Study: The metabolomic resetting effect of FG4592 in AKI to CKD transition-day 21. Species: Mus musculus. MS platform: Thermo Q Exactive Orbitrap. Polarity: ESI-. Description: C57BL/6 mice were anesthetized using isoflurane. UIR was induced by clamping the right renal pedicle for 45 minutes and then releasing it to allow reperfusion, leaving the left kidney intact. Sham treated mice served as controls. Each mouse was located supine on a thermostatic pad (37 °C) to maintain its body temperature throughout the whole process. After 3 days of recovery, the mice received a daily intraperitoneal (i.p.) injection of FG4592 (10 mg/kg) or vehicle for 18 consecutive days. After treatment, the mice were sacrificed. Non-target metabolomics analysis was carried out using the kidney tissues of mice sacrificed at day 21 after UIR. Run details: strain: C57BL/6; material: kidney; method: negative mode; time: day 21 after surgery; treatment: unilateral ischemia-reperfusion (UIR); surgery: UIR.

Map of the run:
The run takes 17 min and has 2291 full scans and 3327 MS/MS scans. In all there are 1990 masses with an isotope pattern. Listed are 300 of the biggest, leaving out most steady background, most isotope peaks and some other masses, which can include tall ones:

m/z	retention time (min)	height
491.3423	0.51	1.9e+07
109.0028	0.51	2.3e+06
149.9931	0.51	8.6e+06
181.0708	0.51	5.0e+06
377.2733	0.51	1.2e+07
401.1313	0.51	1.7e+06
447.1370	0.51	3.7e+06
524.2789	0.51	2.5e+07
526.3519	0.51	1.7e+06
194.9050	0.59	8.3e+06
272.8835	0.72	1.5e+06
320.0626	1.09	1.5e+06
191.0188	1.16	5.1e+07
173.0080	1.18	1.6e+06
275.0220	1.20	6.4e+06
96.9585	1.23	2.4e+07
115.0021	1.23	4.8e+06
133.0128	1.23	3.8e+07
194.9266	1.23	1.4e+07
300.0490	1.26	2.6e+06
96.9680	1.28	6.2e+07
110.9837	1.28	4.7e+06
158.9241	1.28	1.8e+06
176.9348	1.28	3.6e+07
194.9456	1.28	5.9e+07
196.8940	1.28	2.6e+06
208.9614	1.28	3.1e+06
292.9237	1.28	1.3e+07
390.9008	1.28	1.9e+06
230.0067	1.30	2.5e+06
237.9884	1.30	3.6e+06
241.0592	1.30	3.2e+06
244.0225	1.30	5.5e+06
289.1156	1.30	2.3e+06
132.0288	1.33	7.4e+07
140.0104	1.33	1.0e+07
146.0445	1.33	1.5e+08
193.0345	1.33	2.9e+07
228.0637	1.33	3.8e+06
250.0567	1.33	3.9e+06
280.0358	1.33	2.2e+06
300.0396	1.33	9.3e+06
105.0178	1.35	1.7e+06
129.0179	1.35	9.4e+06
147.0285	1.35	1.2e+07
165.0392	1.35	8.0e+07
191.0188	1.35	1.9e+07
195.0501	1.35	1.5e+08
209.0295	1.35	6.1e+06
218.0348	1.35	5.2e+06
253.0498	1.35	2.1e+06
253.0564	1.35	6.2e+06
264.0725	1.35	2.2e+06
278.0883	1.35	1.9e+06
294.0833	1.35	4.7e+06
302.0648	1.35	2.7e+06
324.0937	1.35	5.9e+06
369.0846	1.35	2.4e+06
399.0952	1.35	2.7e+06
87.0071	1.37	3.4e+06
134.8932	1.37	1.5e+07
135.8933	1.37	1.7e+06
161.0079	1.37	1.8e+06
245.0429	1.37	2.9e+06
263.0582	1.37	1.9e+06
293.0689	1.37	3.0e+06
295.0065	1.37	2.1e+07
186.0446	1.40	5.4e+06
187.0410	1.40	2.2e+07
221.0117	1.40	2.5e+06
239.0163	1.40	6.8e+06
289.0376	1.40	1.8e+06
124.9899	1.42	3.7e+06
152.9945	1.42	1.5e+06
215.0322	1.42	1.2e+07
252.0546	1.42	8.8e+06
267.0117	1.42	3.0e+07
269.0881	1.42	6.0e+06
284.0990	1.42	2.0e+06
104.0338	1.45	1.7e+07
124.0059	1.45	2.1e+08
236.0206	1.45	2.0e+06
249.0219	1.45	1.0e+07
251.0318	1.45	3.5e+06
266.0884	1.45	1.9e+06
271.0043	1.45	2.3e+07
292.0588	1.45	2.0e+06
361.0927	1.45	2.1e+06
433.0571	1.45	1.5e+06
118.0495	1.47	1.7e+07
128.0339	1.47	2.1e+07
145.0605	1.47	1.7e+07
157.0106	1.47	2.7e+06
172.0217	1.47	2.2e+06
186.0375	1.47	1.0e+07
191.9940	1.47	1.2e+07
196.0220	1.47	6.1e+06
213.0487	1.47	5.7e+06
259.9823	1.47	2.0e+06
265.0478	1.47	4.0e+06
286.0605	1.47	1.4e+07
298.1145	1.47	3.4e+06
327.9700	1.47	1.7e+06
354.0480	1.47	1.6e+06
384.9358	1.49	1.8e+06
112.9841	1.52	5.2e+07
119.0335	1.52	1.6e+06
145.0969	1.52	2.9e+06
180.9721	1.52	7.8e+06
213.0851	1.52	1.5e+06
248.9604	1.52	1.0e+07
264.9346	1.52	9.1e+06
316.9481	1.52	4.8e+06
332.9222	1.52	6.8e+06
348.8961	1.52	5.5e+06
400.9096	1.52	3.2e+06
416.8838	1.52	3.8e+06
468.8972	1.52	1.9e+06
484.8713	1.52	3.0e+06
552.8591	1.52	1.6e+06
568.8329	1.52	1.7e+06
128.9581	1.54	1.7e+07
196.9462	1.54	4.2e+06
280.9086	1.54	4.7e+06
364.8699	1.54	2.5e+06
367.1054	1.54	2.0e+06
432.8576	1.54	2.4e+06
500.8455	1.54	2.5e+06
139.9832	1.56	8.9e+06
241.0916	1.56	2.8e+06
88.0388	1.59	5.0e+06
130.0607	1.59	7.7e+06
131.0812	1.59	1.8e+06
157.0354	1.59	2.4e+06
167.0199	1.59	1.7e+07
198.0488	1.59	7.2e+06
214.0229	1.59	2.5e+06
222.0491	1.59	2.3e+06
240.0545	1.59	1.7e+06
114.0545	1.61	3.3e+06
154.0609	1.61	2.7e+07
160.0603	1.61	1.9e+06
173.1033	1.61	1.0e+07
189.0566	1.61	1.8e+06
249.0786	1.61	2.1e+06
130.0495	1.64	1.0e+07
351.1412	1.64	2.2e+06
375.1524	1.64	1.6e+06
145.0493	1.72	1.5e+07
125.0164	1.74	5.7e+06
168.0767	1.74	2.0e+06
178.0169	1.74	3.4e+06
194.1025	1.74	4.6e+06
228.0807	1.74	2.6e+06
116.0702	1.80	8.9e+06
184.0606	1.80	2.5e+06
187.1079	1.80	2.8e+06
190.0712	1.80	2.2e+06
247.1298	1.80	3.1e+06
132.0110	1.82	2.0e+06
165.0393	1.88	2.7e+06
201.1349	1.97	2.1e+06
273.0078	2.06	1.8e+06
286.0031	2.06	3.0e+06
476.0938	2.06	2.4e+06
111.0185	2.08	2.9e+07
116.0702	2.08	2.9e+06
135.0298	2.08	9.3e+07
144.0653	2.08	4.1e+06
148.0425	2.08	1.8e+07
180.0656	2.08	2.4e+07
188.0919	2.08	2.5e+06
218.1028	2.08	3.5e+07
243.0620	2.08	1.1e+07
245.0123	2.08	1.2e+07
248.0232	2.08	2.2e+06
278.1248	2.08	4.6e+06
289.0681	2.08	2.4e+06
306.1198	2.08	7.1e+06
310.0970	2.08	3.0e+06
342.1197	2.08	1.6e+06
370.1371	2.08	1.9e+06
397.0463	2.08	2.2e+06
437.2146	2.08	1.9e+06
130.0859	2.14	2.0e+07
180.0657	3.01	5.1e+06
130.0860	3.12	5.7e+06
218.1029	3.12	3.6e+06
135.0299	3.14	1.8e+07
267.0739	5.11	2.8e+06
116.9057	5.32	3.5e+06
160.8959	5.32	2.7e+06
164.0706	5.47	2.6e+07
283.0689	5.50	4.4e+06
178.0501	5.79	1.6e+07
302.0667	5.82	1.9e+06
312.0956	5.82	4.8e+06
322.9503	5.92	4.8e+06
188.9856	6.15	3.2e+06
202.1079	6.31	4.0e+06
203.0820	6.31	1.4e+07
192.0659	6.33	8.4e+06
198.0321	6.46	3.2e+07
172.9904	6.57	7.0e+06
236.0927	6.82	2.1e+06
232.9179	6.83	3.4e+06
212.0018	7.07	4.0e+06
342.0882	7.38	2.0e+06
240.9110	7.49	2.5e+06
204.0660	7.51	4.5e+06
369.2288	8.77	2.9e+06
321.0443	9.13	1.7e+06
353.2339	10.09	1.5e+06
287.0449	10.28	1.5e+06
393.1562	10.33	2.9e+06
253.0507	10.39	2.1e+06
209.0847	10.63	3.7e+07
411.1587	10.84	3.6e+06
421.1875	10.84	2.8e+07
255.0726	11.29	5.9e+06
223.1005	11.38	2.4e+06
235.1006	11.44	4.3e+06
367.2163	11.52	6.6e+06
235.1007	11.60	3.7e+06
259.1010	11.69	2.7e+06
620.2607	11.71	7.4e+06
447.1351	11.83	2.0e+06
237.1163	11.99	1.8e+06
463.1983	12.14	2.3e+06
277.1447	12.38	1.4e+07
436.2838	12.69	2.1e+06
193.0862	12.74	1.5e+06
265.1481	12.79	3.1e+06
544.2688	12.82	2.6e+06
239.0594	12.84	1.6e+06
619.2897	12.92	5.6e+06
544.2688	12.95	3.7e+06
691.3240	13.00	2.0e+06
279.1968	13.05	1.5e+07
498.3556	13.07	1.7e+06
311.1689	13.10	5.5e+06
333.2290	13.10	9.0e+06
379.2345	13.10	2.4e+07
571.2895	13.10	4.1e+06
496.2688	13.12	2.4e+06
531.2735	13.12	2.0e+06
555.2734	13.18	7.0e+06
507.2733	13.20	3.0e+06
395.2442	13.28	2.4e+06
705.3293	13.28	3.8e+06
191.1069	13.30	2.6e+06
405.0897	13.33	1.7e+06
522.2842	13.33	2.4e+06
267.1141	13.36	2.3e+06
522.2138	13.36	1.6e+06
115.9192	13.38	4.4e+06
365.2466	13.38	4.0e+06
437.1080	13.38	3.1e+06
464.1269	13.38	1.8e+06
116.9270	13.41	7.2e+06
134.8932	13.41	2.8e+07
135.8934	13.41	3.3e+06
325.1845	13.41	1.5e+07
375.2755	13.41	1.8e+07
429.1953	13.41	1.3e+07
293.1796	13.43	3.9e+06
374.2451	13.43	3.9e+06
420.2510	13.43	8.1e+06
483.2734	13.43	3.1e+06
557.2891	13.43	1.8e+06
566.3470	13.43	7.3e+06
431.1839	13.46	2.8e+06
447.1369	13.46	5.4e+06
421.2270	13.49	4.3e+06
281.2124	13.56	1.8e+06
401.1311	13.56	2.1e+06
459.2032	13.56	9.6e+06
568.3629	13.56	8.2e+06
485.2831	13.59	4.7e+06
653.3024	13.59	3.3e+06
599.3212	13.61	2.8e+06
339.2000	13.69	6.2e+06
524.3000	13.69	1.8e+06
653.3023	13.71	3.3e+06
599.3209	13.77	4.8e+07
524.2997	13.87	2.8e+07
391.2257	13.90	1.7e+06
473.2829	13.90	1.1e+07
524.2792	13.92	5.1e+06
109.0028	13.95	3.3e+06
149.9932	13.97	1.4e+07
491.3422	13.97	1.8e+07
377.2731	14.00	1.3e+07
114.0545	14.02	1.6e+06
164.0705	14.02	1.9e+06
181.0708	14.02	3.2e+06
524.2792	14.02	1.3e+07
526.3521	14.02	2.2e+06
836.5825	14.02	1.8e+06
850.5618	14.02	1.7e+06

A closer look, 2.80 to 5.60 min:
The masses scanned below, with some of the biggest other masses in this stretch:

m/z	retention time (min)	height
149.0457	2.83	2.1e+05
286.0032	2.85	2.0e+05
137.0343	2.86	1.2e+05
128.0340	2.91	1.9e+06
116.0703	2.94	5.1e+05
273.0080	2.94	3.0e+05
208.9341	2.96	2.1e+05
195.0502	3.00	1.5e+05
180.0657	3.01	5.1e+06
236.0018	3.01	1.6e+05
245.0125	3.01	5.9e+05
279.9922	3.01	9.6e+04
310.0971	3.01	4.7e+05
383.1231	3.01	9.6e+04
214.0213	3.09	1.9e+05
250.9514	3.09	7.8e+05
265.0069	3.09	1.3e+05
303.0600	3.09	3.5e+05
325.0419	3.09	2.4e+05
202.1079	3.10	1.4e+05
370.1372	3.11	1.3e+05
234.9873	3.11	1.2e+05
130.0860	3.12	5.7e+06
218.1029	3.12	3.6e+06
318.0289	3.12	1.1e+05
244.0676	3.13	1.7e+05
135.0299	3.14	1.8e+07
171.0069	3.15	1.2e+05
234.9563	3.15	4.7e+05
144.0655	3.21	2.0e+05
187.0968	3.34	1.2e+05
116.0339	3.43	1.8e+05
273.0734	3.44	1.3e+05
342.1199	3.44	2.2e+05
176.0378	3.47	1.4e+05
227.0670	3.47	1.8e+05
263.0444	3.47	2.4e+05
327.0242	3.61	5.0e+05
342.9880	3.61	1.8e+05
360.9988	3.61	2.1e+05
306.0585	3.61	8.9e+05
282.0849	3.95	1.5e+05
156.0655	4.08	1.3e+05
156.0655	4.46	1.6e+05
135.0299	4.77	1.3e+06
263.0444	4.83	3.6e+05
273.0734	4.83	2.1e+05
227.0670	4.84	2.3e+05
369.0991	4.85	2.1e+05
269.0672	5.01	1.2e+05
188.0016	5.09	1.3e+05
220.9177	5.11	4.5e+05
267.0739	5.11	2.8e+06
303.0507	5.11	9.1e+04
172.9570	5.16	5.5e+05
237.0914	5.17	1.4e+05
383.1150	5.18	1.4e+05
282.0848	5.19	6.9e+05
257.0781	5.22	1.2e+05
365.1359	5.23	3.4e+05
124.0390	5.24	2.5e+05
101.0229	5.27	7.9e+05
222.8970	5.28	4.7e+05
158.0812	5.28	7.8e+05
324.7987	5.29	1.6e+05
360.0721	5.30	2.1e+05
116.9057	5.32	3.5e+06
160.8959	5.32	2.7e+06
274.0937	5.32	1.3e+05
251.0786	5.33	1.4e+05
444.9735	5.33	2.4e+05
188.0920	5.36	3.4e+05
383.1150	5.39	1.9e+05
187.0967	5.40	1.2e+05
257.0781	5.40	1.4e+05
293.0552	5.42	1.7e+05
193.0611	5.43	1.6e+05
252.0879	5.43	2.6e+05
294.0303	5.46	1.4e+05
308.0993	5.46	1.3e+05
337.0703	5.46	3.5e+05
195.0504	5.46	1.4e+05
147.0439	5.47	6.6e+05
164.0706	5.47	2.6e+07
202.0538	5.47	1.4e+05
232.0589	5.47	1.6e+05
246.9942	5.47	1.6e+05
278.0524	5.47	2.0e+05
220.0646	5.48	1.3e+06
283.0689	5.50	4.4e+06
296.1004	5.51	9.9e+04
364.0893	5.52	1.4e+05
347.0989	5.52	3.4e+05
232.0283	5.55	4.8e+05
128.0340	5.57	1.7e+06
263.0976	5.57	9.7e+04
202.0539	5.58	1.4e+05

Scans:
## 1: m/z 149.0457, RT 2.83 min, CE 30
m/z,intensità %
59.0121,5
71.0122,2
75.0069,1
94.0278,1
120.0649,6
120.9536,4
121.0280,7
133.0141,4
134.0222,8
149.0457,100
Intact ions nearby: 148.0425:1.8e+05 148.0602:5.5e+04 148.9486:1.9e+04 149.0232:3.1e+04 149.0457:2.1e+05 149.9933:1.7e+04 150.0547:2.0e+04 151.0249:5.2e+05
Tentative composition C5H9O5-. Another ion of the same compound would help confirm this. Estimated probability 0.65.
Assigned peaks: 149.0457 C5H9O5- precursor; 133.0141 C4H5O5- loss of CH4; 75.0069 C2H3O3- loss of C3H6O2; 71.0122 C3H3O2- loss of C2H6O3; 59.0121 C2H3O2- loss of C3H6O3

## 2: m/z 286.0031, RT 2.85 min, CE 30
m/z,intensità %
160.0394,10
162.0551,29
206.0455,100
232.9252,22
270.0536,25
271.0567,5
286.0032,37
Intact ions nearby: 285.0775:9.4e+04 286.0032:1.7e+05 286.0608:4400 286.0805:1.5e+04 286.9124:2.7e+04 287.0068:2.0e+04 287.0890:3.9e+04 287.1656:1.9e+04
C10H8NO7S-; most likely C10H9NO7S as [M-H]-. No structure assigned. This scan alone may not settle the call. Estimated probability 0.89.
Assigned peaks: 286.0032 C10H8NO7S- precursor; 206.0455 C10H8NO4- loss of SO3; 162.0551 C9H8NO2- loss of CO5S; 160.0394 C9H6NO2- loss of CH2O5S

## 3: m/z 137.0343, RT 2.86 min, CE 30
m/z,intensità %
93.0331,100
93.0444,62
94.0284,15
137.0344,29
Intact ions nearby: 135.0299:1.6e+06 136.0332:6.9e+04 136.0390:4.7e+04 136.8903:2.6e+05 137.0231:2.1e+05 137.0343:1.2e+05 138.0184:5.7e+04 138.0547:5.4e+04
Tentative composition C6H5N2O2-. The spectrum may be mixed.

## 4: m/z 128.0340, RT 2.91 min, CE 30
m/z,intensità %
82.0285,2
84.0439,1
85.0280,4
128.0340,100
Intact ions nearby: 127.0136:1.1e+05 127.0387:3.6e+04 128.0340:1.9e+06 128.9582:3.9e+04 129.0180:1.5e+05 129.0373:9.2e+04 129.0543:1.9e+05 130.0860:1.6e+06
Ion formula C5H6NO3-; adduct and structure open. This scan alone may not settle the call. Estimated probability 0.90.
Assigned peaks: 128.0340 C5H6NO3- precursor; 85.0280 C4H5O2- loss of HNCO; 84.0439 C4H6NO- loss of CO2; 82.0285 C4H4NO- loss of CH2O2

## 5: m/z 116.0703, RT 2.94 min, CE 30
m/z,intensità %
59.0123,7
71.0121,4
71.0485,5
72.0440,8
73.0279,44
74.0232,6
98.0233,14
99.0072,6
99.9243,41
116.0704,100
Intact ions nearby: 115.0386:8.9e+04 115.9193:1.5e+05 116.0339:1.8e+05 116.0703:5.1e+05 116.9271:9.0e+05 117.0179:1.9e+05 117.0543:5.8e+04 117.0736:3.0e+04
C5H10NO2-; most likely C5H11NO2 as [M-H]-. No structure assigned. Estimated probability 0.75. Class: Carboxylic acids and derivatives.
Assigned peaks: 116.0704 C5H10NO2- precursor; 74.0232 C2H4NO2- loss of C3H6; 73.0279 C3H5O2- loss of C2H5N; 72.0440 C3H6NO- loss of C2H4O; 71.0485 C4H7O- loss of CH3NO; 71.0121 C3H3O2- loss of C2H7N; 59.0123 C2H3O2- loss of C3H7N
Candidates for C5H11NO2 [M-H]-, with the chance of each: 3-amino-2-methylbutanoic acid, CC(N)C(C)C(=O)O: 0.09; 2-methyl-3-(methylamino)propanoic acid, CNCC(C)C(=O)O: 0.03; something else: 0.88

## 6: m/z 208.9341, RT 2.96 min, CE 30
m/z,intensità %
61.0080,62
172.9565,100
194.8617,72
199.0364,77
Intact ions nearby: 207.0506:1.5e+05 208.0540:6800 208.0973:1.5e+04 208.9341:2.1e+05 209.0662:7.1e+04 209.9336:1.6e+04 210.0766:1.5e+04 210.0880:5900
Tentative composition C5H3Cl2N2OS-. Estimated probability 0.54.
Assigned peaks: 172.9565 C5H2ClN2OS- loss of HCl

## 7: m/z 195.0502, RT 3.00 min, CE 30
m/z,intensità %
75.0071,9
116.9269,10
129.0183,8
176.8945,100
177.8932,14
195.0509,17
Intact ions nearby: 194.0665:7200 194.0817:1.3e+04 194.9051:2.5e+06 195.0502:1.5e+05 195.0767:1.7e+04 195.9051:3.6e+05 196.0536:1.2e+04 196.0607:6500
Tentative composition C6H11O7-. The call may need more than this one scan. The spectrum may be mixed.

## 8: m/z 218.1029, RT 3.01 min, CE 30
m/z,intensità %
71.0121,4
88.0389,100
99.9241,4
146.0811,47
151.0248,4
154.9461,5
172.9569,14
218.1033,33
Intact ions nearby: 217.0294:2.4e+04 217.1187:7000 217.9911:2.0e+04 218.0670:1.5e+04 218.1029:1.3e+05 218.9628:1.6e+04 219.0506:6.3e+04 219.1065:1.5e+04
Ion formula C9H16NO5-; adduct and structure open. Estimated probability 1.00.
Assigned peaks: 218.1033 C9H16NO5- precursor; 146.0811 C6H12NO3- loss of C3H4O2; 88.0389 C3H6NO2- loss of C6H10O3; 71.0121 C3H3O2- loss of C6H13NO3

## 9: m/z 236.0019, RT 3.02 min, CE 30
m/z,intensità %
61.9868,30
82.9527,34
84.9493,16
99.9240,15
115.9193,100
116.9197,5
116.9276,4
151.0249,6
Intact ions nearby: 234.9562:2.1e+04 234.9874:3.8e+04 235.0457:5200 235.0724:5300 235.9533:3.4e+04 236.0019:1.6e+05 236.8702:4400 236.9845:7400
Reads as inorganic or metal-containing ion. Estimated probability 0.80.

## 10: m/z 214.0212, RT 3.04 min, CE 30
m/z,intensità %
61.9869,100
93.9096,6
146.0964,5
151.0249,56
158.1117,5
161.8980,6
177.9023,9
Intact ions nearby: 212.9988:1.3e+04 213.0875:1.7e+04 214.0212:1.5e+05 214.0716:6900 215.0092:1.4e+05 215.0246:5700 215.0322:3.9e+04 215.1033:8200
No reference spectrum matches. Tentative formulas, best first: C5H12NO4S2- 0.08.

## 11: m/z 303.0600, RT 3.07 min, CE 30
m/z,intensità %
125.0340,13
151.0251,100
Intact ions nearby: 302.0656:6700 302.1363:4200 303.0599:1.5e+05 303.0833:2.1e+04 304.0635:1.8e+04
Ion formula C10H7N8O4-; adduct and structure open. This scan alone may not settle the call. Estimated probability 0.92.
Assigned peaks: 151.0251 C5H3N4O2- loss of C5H4N4O2

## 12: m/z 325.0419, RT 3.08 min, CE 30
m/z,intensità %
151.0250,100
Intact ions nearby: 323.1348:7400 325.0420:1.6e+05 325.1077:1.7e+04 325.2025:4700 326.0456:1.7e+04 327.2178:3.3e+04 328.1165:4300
Ion formula C10H6N8NaO4-; adduct and structure open. Another ion of the same compound would help confirm this. Estimated probability 0.91.

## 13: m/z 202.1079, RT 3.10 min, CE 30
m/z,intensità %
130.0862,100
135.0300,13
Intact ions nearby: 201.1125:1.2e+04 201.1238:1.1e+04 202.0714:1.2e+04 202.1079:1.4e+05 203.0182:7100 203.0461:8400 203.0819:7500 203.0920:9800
C9H16NO4-; most likely C9H17NO4 as [M-H]-. No structure assigned. Estimated probability 0.87.
Assigned peaks: 130.0862 C6H12NO2- loss of C3H4O2
Candidates for C9H17NO4 [M-H]-, with the chance of each: 2-(2-carboxyethylamino)-4-methylpentanoic acid, CC(C)CC(NCCC(=O)O)C(=O)O: 0.12; 2-(2-carboxyethylamino)-3-methylpentanoic acid, CCC(C)C(NCCC(=O)O)C(=O)O: 0.03; something else: 0.85

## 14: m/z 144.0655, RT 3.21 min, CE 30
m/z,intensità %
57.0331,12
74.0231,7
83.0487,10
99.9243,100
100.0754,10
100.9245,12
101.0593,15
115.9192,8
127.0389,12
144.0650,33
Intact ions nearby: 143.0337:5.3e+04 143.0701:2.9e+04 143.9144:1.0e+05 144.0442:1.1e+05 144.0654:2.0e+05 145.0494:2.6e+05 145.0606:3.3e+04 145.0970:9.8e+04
Ion formula C6H10NO3-; adduct and structure open. The spectrum may be mixed.

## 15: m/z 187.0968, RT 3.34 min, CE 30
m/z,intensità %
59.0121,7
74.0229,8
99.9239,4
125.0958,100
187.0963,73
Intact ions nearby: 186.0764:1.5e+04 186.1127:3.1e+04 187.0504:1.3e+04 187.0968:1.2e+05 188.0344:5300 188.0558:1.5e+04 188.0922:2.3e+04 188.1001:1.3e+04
[M-H]- of C9H16O4; best candidate, uncertain: Azelaic acid, O=C(O)CCCCCCCC(=O)O. Estimated probability 0.54.
Assigned peaks: 187.0963 C9H15O4- precursor; 125.0958 C8H13O- loss of CH2O3; 59.0121 C2H3O2- loss of C7H12O2
Candidates for C9H16O4 [M-H]-, with the chance of each: Azelaic acid, O=C(O)CCCCCCCC(=O)O: 0.54; 3-ethylheptanedioic acid, CCC(CCCC(=O)O)CC(=O)O: 0.06; 3,4-dimethylheptanedioic acid, CC(CCC(=O)O)C(C)CC(=O)O: 0.05; something else: 0.35

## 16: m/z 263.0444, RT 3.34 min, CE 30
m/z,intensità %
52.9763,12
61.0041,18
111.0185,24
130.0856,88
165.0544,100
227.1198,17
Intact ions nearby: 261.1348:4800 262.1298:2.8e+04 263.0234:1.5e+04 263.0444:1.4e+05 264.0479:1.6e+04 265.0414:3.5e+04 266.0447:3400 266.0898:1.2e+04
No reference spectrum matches. Tentative formulas, best first: C7H11N4O5S- 0.22.

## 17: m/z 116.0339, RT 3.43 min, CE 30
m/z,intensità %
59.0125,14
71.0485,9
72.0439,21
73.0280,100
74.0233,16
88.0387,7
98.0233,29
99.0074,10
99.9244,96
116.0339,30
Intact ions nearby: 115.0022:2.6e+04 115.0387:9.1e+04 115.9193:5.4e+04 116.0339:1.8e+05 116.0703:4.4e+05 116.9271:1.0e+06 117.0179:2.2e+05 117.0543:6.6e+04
C4H6NO3-; most likely C4H7NO3 as [M-H]-. No structure assigned. Estimated probability 0.96.
Assigned peaks: 116.0339 C4H6NO3- precursor; 99.0074 C4H3O3- loss of NH3; 98.0233 C4H4NO2- loss of H2O; 88.0387 C3H6NO2- loss of CO; 74.0233 C2H4NO2- loss of C2H2O; 73.0280 C3H5O2- loss of HNCO; 72.0439 C3H6NO- loss of CO2; 59.0125 C2H3O2- loss of C2H3NO
Candidates for C4H7NO3 [M-H]-, with the chance of each: Succinamic acid, NC(=O)CCC(=O)O: 0.30; 3-amino-2-methyl-3-oxopropanoic acid, CC(C(N)=O)C(=O)O: 0.05; something else: 0.65

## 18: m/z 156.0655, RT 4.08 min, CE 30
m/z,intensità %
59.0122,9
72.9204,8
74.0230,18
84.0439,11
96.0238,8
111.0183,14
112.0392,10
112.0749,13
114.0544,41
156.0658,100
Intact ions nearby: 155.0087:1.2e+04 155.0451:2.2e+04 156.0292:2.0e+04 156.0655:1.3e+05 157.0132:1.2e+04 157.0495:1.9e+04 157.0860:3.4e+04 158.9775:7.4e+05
C7H10NO3-; most likely C7H11NO3 as [M-H]-. No structure assigned. Estimated probability 0.97.
Assigned peaks: 156.0658 C7H10NO3- precursor; 114.0544 C5H8NO2- loss of C2H2O; 112.0749 C6H10NO- loss of CO2; 112.0392 C5H6NO2- loss of C2H4O; 84.0439 C4H6NO- loss of C3H4O2; 74.0230 C2H4NO2- loss of C5H6O; 59.0122 C2H3O2- loss of C5H7NO
Candidates for C7H11NO3 [M-H]-, with the chance of each: N-acetylproline, CC(=O)N1CCCC1C(=O)O: 0.47; 1-acetyl-3-methylazetidine-2-carboxylic acid, CC(=O)N1CC(C)C1C(=O)O: 0.06; something else: 0.47

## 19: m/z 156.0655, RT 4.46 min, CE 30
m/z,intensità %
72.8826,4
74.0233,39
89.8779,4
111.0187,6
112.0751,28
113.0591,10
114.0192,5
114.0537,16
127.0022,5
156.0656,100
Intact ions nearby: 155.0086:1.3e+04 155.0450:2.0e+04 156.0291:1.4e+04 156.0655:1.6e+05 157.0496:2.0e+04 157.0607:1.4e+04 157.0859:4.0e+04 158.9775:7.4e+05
Tentative composition C7H10NO3-. Estimated probability 0.67.
Assigned peaks: 156.0656 C7H10NO3- precursor; 114.0537 C5H8NO2- loss of C2H2O; 114.0192 C4H4NO3- loss of C3H6; 113.0591 C6H9O2- loss of HNCO; 112.0751 C6H10NO- loss of CO2; 74.0233 C2H4NO2- loss of C5H6O
Candidates for C7H11NO3 [M-H]-, with the chance of each: CC(C)=CC(=O)NCC(=O)O: 0.13; Tiglylglycine, CC=C(C)C(=O)NCC(=O)O: 0.08; something else: 0.79

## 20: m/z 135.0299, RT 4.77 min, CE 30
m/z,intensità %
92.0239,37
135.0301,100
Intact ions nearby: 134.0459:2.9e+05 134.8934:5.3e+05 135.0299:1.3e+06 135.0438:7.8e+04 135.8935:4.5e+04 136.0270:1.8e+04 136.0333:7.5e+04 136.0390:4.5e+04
Ion formula C5H3N4O-; adduct and structure open. Estimated probability 1.00.
Assigned peaks: 135.0301 C5H3N4O- precursor; 92.0239 C4H2N3- loss of HNCO

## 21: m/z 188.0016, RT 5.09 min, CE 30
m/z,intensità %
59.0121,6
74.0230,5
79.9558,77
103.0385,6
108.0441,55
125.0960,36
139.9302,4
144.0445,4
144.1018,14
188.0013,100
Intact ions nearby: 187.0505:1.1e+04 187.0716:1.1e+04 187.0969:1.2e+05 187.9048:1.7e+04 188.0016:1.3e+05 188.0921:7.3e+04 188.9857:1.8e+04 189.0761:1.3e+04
C6H6NO4S-; most likely C6H7NO4S as [M-H]-. No structure assigned. Estimated probability 0.99.
Assigned peaks: 188.0013 C6H6NO4S- precursor; 108.0441 C6H6NO- loss of SO3; 74.0230 C2H4NO2- loss of C4H2O2S; 59.0121 C2H3O2- loss of C4H3NO2S
Candidates for C6H7NO4S [M-H]-, with the chance of each: 2-Aminophenyl sulfate, Nc1ccccc1OS(=O)(=O)O: 0.04; 2-aminophenol-4-sulfonic acid, Nc1cc(S(=O)(=O)O)ccc1O: 0.04; 4-aminophenyl hydrogen sulfate, Nc1ccc(OS(=O)(=O)O)cc1: 0.03; something else: 0.89

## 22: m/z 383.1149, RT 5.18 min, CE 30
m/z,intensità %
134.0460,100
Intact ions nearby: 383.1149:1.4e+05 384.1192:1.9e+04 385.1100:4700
C14H20N6O5S, seen as [M-H]-. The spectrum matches S-adenosylhomocysteine, Nc1ncnc2c1ncn2C1OC(CSCCC(N)C(=O)O)C(O)C1O (MSI level 2).

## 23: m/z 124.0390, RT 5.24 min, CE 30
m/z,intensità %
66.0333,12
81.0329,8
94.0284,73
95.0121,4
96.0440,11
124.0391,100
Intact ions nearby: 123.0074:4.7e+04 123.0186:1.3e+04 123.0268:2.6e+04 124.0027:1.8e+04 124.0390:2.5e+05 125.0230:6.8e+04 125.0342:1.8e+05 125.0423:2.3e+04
C6H6NO2-; most likely C6H7NO2 as [M-H]-. No structure assigned. Estimated probability 0.97.
Assigned peaks: 124.0391 C6H6NO2- precursor; 96.0440 C5H6NO- loss of CO; 95.0121 C5H3O2- loss of CH3N; 94.0284 C5H4NO- loss of CH2O; 81.0329 C5H5O- loss of HNCO; 66.0333 C4H4N- loss of C2H2O2
Candidates for C6H7NO2 [M-H]-, with the chance of each: 5-(hydroxymethyl)-1H-pyrrole-2-carbaldehyde, O=Cc1ccc(CO)[nH]1: 0.12; 4-(hydroxymethyl)-1H-pyrrole-2-carbaldehyde, O=Cc1cc(CO)c[nH]1: 0.12; 3-(hydroxymethyl)-1H-pyrrole-2-carbaldehyde, O=Cc1[nH]ccc1CO: 0.09; something else: 0.67

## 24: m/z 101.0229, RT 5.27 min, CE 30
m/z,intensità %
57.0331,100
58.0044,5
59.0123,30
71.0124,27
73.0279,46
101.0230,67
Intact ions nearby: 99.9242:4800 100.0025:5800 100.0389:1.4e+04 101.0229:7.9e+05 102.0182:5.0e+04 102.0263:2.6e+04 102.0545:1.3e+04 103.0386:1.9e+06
Precursor ion composition C4H5O3-; no structure assigned.
Assigned peaks: 101.0230 C4H5O3- precursor; 73.0279 C3H5O2- loss of CO; 71.0124 C3H3O2- loss of CH2O; 59.0123 C2H3O2- loss of C2H2O; 57.0331 C3H5O- loss of CO2

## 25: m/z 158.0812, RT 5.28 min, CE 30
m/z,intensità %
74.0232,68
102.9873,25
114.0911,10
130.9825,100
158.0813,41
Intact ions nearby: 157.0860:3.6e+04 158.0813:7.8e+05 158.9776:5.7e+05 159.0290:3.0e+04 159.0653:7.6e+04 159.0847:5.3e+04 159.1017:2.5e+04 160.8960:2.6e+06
C7H12NO3-; most likely C7H13NO3 as [M-H]-. No structure assigned. Some main peaks are unassigned, so the spectrum may be mixed.

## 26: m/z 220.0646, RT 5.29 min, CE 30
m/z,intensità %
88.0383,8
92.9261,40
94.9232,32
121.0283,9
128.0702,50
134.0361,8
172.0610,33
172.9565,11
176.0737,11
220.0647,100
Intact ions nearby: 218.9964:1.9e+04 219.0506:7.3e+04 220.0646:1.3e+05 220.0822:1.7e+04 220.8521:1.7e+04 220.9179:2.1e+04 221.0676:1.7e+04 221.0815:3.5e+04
C8H14NO4S-; most likely C8H15NO4S as [M-H]-. No structure assigned. This scan alone may not settle the call. Estimated probability 0.82.
Assigned peaks: 220.0647 C8H14NO4S- precursor; 176.0737 C7H14NO2S- loss of CO2; 172.0610 C7H10NO4- loss of CH4S; 128.0702 C6H10NO2- loss of C2H4O2S; 121.0283 C7H5O2-; 88.0383 C3H6NO2- loss of C5H8O2S
Candidates for C8H15NO4S [M-H]-, with the chance of each: 2-(1-carboxyethylamino)-4-methylsulfanylbutanoic acid, CSCCC(NC(C)C(=O)O)C(=O)O: 0.19; N-lactoyl-Methionine, CSCCC(NC(=O)C(C)O)C(=O)O: 0.07; something else: 0.74

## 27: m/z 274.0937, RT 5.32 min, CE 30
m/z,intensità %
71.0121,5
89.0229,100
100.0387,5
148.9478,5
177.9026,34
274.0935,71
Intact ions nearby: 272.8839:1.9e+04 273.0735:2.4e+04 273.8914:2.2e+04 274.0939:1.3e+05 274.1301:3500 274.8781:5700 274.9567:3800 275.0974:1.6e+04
C11H16NO7-; most likely C11H17NO7 as [M-H]-. No structure assigned. Estimated probability 0.96.
Assigned peaks: 274.0935 C11H16NO7- precursor; 100.0387 C4H6NO2- loss of C7H10O5; 89.0229 C3H5O3- loss of C8H11NO4; 71.0121 C3H3O2-
Candidates for C11H17NO7 [M-H]-, with the chance of each: CC(O)=NC1C2OCC(O2)C(O)C1OC(C)C(=O)O: 0.36; CC(=O)NC1C2COC(O2)C(O)C1OC(C)C(=O)O: 0.06; something else: 0.58

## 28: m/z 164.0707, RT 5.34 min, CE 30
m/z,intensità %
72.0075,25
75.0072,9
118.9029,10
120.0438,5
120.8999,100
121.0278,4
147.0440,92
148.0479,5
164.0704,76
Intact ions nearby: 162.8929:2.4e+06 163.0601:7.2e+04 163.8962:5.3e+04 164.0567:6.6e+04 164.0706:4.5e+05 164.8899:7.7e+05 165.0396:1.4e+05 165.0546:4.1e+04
Tentative composition C9H10NO2-. The call may need more than this one scan. Estimated probability 0.66.
Assigned peaks: 164.0704 C9H10NO2- precursor; 147.0440 C9H7O2- loss of NH3; 121.0278 C7H5O2- loss of C2H5N; 120.0438 C7H6NO- loss of C2H4O; 72.0075 C2H2NO2- loss of C7H8
Candidates for C9H11NO2 [M-H]-, with the chance of each: Phenylalanine, NC(Cc1ccccc1)C(=O)O: 0.55; something else: 0.45

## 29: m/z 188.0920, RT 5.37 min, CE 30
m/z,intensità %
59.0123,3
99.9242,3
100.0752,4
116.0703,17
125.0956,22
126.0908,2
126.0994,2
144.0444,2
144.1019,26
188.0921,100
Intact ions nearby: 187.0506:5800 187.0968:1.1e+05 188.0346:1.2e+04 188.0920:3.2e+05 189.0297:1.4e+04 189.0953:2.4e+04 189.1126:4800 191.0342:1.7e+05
C8H14NO4-; most likely C8H15NO4 as [M-H]-. No structure assigned. Estimated probability 0.95. Class: Carboxylic acids and derivatives.
Assigned peaks: 188.0921 C8H14NO4- precursor; 144.1019 C7H14NO2- loss of CO2; 126.0908 C7H12NO- loss of CH2O3; 116.0703 C5H10NO2- loss of C3H4O2; 100.0752 C5H10NO- loss of C3H4O3; 59.0123 C2H3O2- loss of C6H11NO2

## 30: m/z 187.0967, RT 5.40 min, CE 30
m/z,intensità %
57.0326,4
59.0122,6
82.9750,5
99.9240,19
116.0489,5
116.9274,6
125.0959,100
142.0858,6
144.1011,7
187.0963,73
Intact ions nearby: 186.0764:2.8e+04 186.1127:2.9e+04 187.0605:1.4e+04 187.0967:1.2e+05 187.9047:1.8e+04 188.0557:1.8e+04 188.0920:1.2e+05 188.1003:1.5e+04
[M-H]- of C9H16O4; best candidate, uncertain: Azelaic acid, O=C(O)CCCCCCCC(=O)O. Estimated probability 0.53.
Assigned peaks: 187.0963 C9H15O4- precursor; 125.0959 C8H13O- loss of CH2O3; 59.0122 C2H3O2- loss of C7H12O2; 57.0326 C3H5O- loss of C6H10O3
Candidates for C9H16O4 [M-H]-, with the chance of each: Azelaic acid, O=C(O)CCCCCCCC(=O)O: 0.53; 3-ethylheptanedioic acid, CCC(CCCC(=O)O)CC(=O)O: 0.06; 3,4-dimethylheptanedioic acid, CC(CCC(=O)O)C(C)CC(=O)O: 0.05; something else: 0.36

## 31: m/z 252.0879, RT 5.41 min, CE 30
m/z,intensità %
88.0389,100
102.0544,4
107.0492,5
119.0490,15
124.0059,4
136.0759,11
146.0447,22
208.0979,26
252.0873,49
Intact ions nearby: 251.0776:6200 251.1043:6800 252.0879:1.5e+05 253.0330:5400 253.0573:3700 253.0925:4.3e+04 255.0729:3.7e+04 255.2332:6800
Putatively N-Lactoyl-tyrosine (N-Lac-Tyr) (C12H15NO5, [M-H]-): CC(O)C(O)=NC(Cc1ccc(O)cc1)C(=O)O.
Assigned peaks: 252.0873 C12H14NO5- precursor; 208.0979 C11H14NO3- loss of CO2; 146.0447 C5H8NO4- loss of C7H6O; 136.0759 C8H10NO- loss of C4H4O4; 119.0490 C8H7O- loss of C4H7NO4; 107.0492 C7H7O- loss of C5H7NO4; 102.0544 C4H8NO2- loss of C8H6O3; 88.0389 C3H6NO2- loss of C9H8O3

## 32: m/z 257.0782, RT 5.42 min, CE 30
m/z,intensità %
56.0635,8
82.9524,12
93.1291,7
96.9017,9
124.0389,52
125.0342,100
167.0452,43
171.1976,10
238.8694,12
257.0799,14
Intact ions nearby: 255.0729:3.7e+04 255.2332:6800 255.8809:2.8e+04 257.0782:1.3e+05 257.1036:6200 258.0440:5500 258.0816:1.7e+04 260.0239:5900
[M-H]- of C10H14N2O6; best candidate, uncertain: 5-Methyluridine, Cc1cn(C2OC(CO)C(O)C2O)c(=O)[nH]c1=O. Estimated probability 0.53. Class: Pyrimidine nucleosides. This scan alone may not settle the call.
Assigned peaks: 167.0452 C7H7N2O3- loss of C3H6O3; 125.0342 C5H5N2O2- loss of C5H8O4; 124.0389 C6H6NO2- loss of C4H7NO4
Candidates for C10H14N2O6 [M-H]-, with the chance of each: 5-Methyluridine, Cc1cn(C2OC(CO)C(O)C2O)c(=O)[nH]c1=O: 0.53; Cc1cn(C2OCC(O)(CO)C2O)c(=O)[nH]c1=O: 0.04; Cc1cn(C2(O)COC(CO)C2O)c(=O)[nH]c1=O: 0.03; 5-methyl-1-(3,4,5-trihydroxyoxan-2-yl)pyrimidine-2,4-dione, Cc1cn(C2OCC(O)C(O)C2O)c(=O)[nH]c1=O: 0.03; Cc1c(C2OC(CO)C(O)C2O)[nH]c(=O)[nH]c1=O: 0.03; something else: 0.34

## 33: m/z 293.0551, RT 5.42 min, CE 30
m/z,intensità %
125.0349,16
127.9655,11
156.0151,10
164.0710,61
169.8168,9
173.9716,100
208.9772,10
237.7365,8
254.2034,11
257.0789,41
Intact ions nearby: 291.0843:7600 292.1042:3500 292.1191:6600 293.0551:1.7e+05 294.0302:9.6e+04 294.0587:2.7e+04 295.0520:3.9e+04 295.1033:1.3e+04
Appears at about the same time as scan 32, and together they fit one molecule, C10H14N2O6, as [M-H]- there and [M+Cl]- here. That would make the ion C10H14ClN2O6-.
Assigned peaks: 164.0710 C9H10NO2- loss of CH4ClNO4

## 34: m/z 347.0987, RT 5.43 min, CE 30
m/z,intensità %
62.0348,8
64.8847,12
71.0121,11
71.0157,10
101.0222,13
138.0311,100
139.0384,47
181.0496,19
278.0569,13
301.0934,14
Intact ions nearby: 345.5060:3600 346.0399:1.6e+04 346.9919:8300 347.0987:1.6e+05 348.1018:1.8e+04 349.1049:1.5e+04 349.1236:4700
Ion formula C14H19O10-; adduct and structure open. Estimated probability 1.00. Class: Organooxygen compounds.
Assigned peaks: 181.0496 C9H9O4- loss of C5H10O6; 139.0384 C7H7O3-; 101.0222 C4H5O3-; 71.0121 C3H3O2-

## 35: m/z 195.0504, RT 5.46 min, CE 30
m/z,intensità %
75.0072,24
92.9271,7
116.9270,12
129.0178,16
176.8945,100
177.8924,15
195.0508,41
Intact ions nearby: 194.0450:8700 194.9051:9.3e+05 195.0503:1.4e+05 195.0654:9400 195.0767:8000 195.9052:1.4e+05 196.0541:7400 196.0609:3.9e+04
Ion formula C6H11O7-; adduct and structure open. The spectrum may be mixed.

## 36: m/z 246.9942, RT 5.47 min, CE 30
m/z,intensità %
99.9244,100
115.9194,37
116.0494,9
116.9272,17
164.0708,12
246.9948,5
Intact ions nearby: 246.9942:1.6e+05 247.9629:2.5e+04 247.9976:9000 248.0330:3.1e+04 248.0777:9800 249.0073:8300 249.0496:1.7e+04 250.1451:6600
Reads as inorganic or metal-containing ion. Estimated probability 0.80.

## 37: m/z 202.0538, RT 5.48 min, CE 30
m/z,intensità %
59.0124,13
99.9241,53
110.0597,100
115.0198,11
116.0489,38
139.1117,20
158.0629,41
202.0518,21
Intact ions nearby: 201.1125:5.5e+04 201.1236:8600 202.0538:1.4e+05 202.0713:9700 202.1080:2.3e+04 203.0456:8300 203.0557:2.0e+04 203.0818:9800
Ion formula C8H12NO3S-; adduct and structure open. Another ion of the same compound would help confirm this. Estimated probability 0.91.
Assigned peaks: 202.0518 C8H12NO3S- precursor; 158.0629 C7H12NOS- loss of CO2; 116.0489 C8H6N-; 115.0198 C5H7OS- loss of C3H5NO2; 110.0597 C6H8NO- loss of C2H4O2S; 59.0124 C2H3O2- loss of C6H9NOS

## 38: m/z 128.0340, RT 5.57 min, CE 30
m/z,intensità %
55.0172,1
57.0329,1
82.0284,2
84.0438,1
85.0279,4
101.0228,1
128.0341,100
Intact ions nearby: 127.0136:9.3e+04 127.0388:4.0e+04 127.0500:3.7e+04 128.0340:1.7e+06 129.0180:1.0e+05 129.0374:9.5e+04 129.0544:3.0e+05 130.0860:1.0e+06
Tentative composition C5H6NO3-. This scan alone may not settle the call. Estimated probability 0.89.
Assigned peaks: 128.0341 C5H6NO3- precursor; 101.0228 C4H5O3- loss of HCN; 85.0279 C4H5O2- loss of HNCO; 84.0438 C4H6NO- loss of CO2; 82.0284 C4H4NO- loss of CH2O2; 57.0329 C3H5O- loss of C2HNO2; 55.0172 C3H3O- loss of C2H3NO2

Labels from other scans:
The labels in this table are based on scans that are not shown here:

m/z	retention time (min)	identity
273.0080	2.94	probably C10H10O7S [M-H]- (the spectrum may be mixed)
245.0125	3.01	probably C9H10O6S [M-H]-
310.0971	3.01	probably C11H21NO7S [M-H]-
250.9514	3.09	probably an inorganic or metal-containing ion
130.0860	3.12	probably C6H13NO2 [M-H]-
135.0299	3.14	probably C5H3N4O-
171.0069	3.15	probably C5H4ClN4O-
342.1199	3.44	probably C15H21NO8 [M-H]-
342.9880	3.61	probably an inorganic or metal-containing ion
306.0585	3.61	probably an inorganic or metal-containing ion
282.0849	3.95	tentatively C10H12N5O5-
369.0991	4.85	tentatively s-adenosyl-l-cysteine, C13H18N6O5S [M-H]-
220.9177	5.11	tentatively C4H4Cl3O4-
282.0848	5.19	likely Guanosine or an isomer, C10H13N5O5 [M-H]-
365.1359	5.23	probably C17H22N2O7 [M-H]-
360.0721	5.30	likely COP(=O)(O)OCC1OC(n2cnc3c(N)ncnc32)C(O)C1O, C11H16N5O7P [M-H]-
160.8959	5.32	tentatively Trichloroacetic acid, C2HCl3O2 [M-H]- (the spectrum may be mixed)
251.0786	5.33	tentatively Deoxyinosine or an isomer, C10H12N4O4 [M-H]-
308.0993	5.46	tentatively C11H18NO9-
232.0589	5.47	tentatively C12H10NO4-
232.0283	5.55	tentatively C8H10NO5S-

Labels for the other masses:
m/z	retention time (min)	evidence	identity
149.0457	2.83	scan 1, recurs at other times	tentatively C5H9O5- (perhaps background, or a peak's tail)
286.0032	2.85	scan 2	probably C10H9NO7S [M-H]-
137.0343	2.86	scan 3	tentatively C6H5N2O2- (the spectrum may be mixed)
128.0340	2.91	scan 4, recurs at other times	probably C5H6NO3- (perhaps background, or a peak's tail)
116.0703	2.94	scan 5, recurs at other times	probably C5H11NO2 [M-H]- (perhaps background, or a peak's tail)
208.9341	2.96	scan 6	tentatively C5H3Cl2N2OS-
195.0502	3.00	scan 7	tentatively C6H11O7- (the spectrum may be mixed)
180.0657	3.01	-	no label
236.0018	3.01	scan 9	probably an inorganic or metal-containing ion
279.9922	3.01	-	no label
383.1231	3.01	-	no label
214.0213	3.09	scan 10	no label
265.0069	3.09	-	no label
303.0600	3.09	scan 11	probably C10H7N8O4-
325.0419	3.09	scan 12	probably C10H6N8NaO4-
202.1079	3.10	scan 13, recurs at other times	probably C9H17NO4 [M-H]- (perhaps background, or a peak's tail)
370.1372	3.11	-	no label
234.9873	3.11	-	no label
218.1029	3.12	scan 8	C9H16NO5-
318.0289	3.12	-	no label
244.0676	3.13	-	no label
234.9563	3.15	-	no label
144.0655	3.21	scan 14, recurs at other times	probably C6H10NO3- (the spectrum may be mixed) (perhaps background, or a peak's tail)
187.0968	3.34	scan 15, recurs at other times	tentatively Azelaic acid, C9H16O4 [M-H]- (perhaps background, or a peak's tail)
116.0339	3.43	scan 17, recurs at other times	probably C4H7NO3 [M-H]- (perhaps background, or a peak's tail)
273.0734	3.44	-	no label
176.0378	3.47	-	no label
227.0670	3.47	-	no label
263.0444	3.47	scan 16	no label
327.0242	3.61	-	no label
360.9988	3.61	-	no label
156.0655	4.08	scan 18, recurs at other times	probably C7H11NO3 [M-H]- (perhaps background, or a peak's tail)
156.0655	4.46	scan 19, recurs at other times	tentatively C7H10NO3- (perhaps background, or a peak's tail)
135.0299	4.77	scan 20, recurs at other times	C5H3N4O- (perhaps background, or a peak's tail)
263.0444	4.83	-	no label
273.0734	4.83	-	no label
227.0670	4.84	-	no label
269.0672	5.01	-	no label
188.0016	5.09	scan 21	probably C6H7NO4S [M-H]-
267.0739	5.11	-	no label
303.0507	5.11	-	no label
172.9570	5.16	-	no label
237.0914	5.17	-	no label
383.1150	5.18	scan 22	putatively S-adenosylhomocysteine, C14H20N6O5S [M-H]-
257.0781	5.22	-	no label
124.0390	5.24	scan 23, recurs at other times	probably C6H7NO2 [M-H]- (perhaps background, or a peak's tail)
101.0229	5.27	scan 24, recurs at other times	C4H5O3- (perhaps background, or a peak's tail)
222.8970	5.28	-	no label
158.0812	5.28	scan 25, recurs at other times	probably C7H13NO3 [M-H]- (the spectrum may be mixed) (perhaps background, or a peak's tail)
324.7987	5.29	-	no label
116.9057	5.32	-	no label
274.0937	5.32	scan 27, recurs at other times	probably C11H17NO7 [M-H]- (perhaps background, or a peak's tail)
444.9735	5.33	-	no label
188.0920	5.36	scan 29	probably C8H15NO4 [M-H]-
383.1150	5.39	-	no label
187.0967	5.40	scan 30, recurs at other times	tentatively Azelaic acid, C9H16O4 [M-H]- (perhaps background, or a peak's tail)
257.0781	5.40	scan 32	tentatively 5-Methyluridine, C10H14N2O6 [M-H]-
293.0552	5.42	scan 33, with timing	probably [M+Cl]- of the molecule that gives 257.0781 (tentatively 5-Methyluridine)
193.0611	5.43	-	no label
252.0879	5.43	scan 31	putatively N-Lactoyl-tyrosine (N-Lac-Tyr), C12H15NO5 [M-H]-
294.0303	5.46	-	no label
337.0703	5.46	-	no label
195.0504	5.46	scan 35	probably C6H11O7- (the spectrum may be mixed)
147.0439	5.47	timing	probably an in-source fragment of the molecule that gives 164.0706 (tentatively C9H10NO2-)
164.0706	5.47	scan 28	tentatively C9H10NO2-
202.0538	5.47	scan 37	probably C8H12NO3S-
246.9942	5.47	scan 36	probably an inorganic or metal-containing ion
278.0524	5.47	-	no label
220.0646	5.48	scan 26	probably C8H15NO4S [M-H]-
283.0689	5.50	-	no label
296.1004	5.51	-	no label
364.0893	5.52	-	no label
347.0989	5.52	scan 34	C14H19O10-
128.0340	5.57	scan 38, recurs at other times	tentatively C5H6NO3- (perhaps background, or a peak's tail)
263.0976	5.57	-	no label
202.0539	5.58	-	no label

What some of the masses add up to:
- At 5.40 min, 2 masses probably come from one molecule, tentatively 5-Methyluridine (C10H14N2O6): 257.0781 [M-H]- and 293.0552 [M+Cl]-.